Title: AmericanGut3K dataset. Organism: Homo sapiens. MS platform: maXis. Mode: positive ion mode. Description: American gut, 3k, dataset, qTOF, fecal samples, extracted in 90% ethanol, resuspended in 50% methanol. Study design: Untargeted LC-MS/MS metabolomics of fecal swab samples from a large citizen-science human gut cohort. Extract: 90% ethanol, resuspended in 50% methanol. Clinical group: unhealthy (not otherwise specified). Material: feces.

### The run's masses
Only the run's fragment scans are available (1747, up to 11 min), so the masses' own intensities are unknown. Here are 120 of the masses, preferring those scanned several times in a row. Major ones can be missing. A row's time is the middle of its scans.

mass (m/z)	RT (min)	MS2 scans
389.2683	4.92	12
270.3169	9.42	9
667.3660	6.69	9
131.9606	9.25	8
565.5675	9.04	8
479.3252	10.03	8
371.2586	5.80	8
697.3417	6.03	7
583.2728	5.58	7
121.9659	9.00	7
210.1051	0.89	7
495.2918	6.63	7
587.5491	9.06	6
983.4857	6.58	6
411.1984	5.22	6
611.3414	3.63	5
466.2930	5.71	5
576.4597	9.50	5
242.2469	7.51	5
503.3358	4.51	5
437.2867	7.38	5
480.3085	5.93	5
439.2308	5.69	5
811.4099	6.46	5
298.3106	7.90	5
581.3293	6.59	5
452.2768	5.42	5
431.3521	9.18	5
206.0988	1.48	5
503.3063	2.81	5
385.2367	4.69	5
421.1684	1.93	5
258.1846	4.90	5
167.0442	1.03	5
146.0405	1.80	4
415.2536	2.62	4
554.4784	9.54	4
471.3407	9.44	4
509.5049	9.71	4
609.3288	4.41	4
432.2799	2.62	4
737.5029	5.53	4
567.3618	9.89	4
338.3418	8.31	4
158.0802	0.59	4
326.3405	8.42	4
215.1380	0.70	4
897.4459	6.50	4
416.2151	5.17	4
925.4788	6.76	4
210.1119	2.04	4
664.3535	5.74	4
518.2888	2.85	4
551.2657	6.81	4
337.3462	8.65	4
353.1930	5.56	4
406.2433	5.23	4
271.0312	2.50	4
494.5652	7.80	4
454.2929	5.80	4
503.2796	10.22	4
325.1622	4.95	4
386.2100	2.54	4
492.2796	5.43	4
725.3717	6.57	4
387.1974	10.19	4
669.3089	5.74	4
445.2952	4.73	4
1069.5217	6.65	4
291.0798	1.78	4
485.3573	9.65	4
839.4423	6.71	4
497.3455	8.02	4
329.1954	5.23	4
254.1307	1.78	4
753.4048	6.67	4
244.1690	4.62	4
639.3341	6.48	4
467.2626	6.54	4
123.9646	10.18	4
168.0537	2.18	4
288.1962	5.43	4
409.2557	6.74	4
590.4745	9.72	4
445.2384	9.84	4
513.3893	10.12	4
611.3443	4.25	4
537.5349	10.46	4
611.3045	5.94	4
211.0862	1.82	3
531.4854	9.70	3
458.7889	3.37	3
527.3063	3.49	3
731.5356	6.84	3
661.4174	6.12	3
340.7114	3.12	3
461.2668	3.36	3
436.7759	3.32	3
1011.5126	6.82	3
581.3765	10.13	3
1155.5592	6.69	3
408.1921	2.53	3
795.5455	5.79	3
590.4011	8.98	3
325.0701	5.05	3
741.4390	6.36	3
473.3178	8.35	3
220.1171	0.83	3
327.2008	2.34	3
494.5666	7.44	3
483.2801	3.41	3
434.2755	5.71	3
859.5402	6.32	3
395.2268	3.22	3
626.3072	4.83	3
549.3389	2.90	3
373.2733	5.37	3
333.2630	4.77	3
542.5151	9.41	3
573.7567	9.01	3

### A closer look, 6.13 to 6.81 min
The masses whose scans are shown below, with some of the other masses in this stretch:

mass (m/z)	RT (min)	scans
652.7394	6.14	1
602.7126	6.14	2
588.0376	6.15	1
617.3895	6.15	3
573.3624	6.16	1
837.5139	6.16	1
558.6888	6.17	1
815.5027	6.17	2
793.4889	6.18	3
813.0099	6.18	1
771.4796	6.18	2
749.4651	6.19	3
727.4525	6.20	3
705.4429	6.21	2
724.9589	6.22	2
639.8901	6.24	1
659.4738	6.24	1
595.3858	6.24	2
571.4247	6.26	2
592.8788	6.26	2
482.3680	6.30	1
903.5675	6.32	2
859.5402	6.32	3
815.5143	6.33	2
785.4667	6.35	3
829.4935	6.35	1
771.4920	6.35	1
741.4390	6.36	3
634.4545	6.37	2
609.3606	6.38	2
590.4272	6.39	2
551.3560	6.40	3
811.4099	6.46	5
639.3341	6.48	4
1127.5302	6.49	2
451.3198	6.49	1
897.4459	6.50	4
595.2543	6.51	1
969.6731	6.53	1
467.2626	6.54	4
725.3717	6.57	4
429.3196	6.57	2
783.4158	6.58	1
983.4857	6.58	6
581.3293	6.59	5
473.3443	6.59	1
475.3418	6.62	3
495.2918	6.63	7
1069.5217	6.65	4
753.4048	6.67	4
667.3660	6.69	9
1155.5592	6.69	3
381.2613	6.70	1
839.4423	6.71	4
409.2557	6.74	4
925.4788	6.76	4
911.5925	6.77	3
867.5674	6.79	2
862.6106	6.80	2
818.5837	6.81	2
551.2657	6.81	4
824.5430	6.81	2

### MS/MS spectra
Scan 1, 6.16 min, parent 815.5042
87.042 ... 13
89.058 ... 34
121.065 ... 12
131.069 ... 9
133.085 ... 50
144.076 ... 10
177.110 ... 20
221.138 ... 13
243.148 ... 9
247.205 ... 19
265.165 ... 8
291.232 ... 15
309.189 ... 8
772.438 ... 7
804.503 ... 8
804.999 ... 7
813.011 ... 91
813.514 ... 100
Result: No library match. No confident formula. Low-mass fragments fit 144.076 C5H10N3O2+, 121.065 C8H9O+.

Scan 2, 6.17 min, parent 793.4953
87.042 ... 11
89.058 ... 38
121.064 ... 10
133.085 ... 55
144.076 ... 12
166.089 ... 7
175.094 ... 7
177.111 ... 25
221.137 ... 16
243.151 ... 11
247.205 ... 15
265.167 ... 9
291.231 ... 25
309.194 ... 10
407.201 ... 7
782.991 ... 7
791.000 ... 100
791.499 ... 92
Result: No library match. No confident formula. Low-mass fragments fit 144.076 C5H10N3O2+.

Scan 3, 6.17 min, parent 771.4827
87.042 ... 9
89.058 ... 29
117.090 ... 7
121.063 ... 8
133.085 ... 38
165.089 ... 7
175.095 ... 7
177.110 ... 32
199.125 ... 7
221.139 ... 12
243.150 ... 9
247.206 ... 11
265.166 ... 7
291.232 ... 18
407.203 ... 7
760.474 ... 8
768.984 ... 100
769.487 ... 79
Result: Ion formula probably C39H72NaO13+. A better scan would help confirm this.

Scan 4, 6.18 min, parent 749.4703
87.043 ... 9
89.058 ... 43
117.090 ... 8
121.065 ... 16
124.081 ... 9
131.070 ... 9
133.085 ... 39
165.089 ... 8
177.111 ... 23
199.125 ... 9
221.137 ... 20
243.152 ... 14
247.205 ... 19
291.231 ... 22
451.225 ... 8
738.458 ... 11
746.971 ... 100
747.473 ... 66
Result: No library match. No confident formula. Low-mass fragments fit 87.043 C4H7O2+.

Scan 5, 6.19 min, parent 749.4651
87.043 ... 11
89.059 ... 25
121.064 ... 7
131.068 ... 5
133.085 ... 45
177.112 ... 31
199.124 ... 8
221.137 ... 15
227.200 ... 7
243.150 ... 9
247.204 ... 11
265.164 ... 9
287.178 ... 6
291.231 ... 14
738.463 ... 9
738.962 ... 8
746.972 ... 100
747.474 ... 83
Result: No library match. No confident formula. Low-mass fragments fit 89.059 C4H9O2+, 87.043 C4H7O2+.

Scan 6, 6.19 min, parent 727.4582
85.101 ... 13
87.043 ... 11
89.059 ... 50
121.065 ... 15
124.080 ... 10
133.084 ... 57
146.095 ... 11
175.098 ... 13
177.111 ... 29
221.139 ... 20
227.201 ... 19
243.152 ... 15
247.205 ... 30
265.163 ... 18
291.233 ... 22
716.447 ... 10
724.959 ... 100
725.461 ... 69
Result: Ion formula probably C37H68NaO12+. This ion alone may not settle the call.

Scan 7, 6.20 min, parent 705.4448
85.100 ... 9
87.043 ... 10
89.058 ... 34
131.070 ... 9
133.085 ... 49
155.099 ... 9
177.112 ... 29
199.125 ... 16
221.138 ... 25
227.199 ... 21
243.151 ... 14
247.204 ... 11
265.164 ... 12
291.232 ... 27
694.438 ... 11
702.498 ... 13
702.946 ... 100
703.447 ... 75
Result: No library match. No confident formula. Low-mass fragments fit 87.043 C4H7O2+, 85.100 C6H13+.

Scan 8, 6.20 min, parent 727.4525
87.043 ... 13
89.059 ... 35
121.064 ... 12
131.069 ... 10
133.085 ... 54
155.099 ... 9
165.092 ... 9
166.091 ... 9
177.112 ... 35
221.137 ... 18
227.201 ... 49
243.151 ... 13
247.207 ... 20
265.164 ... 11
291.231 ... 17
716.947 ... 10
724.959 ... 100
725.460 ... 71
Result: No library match. No confident formula. Low-mass fragments fit 165.092 C10H13O2+, 89.059 C4H9O2+, 87.043 C4H7O2+.

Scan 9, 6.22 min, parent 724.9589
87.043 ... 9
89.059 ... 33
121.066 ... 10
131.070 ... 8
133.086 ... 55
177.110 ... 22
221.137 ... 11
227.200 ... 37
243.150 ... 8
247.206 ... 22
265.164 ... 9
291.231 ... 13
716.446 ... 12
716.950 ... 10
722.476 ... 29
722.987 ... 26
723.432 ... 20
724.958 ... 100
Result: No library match. No confident formula. Low-mass fragments fit 133.086 C6H13O3+, 89.059 C4H9O2+.

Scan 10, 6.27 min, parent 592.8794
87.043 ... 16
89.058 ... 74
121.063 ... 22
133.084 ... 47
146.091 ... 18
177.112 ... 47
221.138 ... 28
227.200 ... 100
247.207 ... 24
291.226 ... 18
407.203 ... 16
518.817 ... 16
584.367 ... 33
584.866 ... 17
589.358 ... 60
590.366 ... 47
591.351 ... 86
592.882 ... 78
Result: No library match. No confident formula. Low-mass fragments fit 146.091 C5H12N3O2+, 87.043 C4H7O2+.

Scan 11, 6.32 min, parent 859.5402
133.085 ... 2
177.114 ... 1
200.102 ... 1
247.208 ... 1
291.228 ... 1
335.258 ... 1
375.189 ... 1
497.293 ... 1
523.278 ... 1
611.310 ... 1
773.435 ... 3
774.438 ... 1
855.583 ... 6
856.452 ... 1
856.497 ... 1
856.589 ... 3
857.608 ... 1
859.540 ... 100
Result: Ion formula probably C43H80NaO15+. A better scan would help confirm this.

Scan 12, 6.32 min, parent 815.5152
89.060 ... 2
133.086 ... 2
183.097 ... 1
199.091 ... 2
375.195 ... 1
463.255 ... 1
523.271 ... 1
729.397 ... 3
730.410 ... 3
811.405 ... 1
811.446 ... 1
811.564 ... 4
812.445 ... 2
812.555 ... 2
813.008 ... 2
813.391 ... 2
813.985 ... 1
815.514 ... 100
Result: Ion formula probably C41H76NaO14+. This ion alone may not settle the call.

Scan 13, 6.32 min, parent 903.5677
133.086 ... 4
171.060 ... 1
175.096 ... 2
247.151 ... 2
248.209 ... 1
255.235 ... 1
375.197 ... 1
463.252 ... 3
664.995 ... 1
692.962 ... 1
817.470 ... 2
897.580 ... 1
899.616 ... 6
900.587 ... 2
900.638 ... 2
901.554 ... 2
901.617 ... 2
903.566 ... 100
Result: Ion formula probably C45H84NaO16+. This ion alone may not settle the call.

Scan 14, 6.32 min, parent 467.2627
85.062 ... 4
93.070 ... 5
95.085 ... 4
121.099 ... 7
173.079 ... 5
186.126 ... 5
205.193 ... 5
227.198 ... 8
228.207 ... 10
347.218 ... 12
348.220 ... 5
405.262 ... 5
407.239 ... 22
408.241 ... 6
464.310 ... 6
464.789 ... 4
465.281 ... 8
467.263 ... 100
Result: Ion formula probably C23H40NaO8+. A better scan would help confirm this.

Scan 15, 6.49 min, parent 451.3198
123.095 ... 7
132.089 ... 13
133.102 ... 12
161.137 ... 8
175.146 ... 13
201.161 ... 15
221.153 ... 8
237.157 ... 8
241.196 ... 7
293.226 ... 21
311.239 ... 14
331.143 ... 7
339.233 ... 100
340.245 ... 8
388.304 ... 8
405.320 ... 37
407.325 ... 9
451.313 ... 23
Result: Fragments: 339.233 C23H31O2+, 293.226 C22H29+, 221.153 C14H21O2+, 133.102 C10H13+. Ion formula probably C30H43O3+.

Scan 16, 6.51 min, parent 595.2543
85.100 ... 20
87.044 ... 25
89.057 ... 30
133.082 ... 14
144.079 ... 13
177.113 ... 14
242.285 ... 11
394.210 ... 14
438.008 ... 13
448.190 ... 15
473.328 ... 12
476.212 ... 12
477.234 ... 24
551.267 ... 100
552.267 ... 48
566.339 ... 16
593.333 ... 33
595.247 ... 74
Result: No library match. No confident formula. Low-mass fragments fit 87.044 C4H7O2+, 85.100 C6H13+.

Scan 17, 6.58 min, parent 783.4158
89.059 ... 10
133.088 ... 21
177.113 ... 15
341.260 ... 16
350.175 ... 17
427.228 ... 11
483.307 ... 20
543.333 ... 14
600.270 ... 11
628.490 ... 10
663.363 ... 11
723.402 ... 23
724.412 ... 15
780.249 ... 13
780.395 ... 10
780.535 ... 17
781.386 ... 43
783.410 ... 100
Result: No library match. No confident formula. Low-mass fragments fit 89.059 C4H9O2+.

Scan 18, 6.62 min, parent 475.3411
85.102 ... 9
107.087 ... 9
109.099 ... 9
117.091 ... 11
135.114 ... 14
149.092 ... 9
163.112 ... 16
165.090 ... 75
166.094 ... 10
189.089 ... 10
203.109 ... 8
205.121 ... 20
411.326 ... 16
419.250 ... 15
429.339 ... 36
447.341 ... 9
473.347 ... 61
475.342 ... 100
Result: Assigned product ions: 411.326 C28H43O2+, 205.121 C13H17O2+, 165.090 C10H13O2+, 163.112 C11H15O+. Ion formula C29H47O5+; adduct and structure open.

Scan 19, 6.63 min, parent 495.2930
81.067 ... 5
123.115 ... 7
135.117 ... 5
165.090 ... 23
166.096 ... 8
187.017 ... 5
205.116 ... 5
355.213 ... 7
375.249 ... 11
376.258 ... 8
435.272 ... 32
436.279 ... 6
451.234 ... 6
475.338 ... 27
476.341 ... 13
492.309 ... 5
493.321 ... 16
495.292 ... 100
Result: Ion formula probably C25H44NaO8+. A better scan would help confirm this.

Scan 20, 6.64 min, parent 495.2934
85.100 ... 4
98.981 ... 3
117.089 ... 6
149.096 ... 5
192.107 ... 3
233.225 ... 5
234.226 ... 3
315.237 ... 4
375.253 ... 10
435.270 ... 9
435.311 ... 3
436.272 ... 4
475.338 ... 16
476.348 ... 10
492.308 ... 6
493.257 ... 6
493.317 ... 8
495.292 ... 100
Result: Ion formula C25H44NaO8+; adduct and structure open. A better scan would help confirm this.

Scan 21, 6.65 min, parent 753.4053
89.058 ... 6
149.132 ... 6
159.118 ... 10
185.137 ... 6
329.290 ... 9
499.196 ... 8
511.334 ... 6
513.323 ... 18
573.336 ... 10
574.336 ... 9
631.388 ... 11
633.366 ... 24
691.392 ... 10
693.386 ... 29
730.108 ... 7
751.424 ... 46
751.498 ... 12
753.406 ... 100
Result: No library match. No confident formula. Losses from the precursor: C2H4O2 to 693.386. Low-mass fragments fit 149.132 C11H17+.

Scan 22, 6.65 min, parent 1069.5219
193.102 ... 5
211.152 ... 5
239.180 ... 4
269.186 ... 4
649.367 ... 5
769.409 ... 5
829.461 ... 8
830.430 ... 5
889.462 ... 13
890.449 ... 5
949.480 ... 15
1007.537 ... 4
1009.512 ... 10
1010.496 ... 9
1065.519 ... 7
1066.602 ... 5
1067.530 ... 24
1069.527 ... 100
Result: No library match. No confident formula.

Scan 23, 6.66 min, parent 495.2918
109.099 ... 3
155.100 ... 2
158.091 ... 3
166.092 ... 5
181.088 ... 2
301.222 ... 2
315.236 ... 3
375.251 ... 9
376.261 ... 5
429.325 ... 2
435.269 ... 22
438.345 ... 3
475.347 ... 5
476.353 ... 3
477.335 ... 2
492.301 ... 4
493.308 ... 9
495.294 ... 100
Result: Ion formula probably C25H44NaO8+.

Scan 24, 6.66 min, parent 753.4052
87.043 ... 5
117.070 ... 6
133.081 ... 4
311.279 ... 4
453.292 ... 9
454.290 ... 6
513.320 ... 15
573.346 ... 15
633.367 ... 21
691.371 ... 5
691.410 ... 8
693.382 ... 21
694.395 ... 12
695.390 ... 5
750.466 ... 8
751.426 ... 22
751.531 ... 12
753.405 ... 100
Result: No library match. No confident formula. Losses from the precursor: C2H4O2 to 693.382. Low-mass fragments fit 117.070 C9H9+, 87.043 C4H7O2+.

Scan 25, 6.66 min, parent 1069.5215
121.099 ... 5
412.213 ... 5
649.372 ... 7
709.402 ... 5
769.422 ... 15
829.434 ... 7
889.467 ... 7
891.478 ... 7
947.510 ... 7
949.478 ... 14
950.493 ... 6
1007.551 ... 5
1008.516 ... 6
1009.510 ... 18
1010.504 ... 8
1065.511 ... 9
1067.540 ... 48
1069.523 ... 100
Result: Ion formula probably C51H82NaO22+. A better scan would help confirm this.

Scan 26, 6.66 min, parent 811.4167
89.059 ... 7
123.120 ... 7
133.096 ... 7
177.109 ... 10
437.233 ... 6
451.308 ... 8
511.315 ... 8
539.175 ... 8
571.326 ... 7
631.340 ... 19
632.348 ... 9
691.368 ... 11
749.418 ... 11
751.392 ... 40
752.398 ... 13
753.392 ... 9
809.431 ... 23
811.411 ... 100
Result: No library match. No confident formula. Losses from the precursor: C2H4O2 to 751.392. Low-mass fragments fit 89.059 C4H9O2+.

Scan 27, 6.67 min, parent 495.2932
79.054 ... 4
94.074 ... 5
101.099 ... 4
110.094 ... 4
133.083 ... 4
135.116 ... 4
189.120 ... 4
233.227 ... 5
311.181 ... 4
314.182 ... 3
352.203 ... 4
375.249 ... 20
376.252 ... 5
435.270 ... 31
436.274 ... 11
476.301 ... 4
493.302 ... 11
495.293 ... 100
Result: Assigned product ions: 375.249 C21H36NaO4+, 233.227 C17H29+, 79.054 C6H7+. Ion formula probably C25H44NaO8+.

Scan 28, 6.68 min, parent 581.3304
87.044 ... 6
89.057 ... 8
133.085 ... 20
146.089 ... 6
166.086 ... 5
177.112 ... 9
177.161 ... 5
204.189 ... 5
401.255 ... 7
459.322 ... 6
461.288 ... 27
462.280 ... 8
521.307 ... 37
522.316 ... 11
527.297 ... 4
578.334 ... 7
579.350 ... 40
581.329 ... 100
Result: Ion formula probably C31H49O10+. A better scan would help confirm this.

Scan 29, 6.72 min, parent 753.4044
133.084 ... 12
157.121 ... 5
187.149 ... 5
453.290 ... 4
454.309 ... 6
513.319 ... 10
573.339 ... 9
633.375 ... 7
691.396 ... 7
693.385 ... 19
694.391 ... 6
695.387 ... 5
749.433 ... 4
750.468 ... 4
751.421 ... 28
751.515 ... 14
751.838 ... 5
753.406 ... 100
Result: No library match. No confident formula. Losses from the precursor: C2H4O2 to 693.385, C6H12O6 to 573.339.

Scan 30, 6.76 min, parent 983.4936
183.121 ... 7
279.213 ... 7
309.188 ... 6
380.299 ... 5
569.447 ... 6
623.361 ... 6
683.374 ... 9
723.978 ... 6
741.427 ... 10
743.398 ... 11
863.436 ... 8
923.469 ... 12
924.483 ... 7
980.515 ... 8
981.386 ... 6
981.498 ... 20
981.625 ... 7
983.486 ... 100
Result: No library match. No confident formula. Losses from the precursor: C2H4O2 to 923.469.

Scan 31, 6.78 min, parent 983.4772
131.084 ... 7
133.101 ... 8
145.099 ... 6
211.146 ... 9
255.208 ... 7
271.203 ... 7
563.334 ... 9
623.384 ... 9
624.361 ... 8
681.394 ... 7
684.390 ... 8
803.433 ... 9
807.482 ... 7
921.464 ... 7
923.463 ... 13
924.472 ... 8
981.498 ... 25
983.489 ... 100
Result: Ion formula probably C47H76NaO20+. A better scan would help confirm this.

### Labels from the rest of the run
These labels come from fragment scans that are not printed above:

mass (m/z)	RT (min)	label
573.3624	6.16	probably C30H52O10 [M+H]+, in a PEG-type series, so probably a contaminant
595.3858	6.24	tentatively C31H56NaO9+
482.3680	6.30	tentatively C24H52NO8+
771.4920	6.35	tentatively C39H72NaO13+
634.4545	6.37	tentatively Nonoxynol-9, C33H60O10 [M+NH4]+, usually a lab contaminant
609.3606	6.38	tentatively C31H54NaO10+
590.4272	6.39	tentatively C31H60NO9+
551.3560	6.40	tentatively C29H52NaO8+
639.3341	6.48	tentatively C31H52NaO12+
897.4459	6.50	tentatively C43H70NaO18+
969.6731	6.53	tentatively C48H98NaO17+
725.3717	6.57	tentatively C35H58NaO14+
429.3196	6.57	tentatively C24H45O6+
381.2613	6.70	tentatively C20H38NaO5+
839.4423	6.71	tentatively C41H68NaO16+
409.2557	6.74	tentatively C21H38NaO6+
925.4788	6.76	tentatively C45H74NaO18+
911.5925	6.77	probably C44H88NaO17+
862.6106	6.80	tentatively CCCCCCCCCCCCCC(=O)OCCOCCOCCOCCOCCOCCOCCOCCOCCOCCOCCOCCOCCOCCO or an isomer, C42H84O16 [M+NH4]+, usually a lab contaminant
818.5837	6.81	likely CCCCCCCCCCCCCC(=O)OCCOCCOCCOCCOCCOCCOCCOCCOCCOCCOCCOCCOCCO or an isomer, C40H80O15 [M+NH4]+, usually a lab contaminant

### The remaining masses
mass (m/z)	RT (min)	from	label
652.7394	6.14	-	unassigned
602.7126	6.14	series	likely a PEG-type polymer or detergent, one of a series with steps of C2H4O
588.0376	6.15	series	likely a PEG-type polymer or detergent, one of a series with steps of C2H4O
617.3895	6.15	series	likely a PEG-type polymer or detergent, one of a series with steps of C2H4O
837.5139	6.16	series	likely a PEG-type polymer or detergent, one of a series with steps of C2H4O
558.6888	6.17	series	likely a PEG-type polymer or detergent, one of a series with steps of C2H4O
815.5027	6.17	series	likely a PEG-type polymer or detergent, one of a series with steps of C2H4O
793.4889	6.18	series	likely a PEG-type polymer or detergent, one of a series with steps of C2H4O
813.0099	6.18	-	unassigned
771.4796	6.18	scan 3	tentatively C39H72NaO13+, in a PEG-type series, so probably a contaminant
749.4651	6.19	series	likely a PEG-type polymer or detergent, one of a series with steps of C2H4O
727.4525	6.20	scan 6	tentatively C37H68NaO12+, in a PEG-type series, so probably a contaminant
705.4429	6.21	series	likely a PEG-type polymer or detergent, one of a series with steps of C2H4O
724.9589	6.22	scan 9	unassigned
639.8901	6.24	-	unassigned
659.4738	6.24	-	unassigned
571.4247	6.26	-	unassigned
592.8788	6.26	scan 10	unassigned
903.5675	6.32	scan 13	tentatively C45H84NaO16+
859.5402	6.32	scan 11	tentatively C43H80NaO15+
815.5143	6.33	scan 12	tentatively C41H76NaO14+
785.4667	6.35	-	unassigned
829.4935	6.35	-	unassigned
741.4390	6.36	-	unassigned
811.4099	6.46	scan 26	unassigned
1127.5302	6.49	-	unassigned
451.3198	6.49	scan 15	tentatively C30H43O3+
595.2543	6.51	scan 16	unassigned
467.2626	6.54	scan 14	tentatively C23H40NaO8+
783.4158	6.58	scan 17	unassigned
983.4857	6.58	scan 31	tentatively C47H76NaO20+
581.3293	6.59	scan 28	tentatively C31H49O10+
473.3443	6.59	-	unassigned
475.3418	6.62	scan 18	probably C29H47O5+
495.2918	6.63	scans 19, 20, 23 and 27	tentatively C25H44NaO8+
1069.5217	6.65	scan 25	tentatively C51H82NaO22+
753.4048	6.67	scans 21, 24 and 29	unassigned
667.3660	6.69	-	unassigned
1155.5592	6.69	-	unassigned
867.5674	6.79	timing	probably [M+Na]+ of the molecule that gives 862.6106 (C42H84O16), usually a lab contaminant
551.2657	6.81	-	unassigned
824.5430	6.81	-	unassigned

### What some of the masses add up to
- At 6.80 min, 2 masses probably come from one molecule, tentatively CCCCCCCCCCCCCC(=O)OCCOCCOCCOCCOCCOCCOCCOCCOCCOCCOCCOCCOCCOCCO or an isomer (C42H84O16), usually a lab contaminant: 862.6106 [M+NH4]+ and 867.5674 [M+Na]+.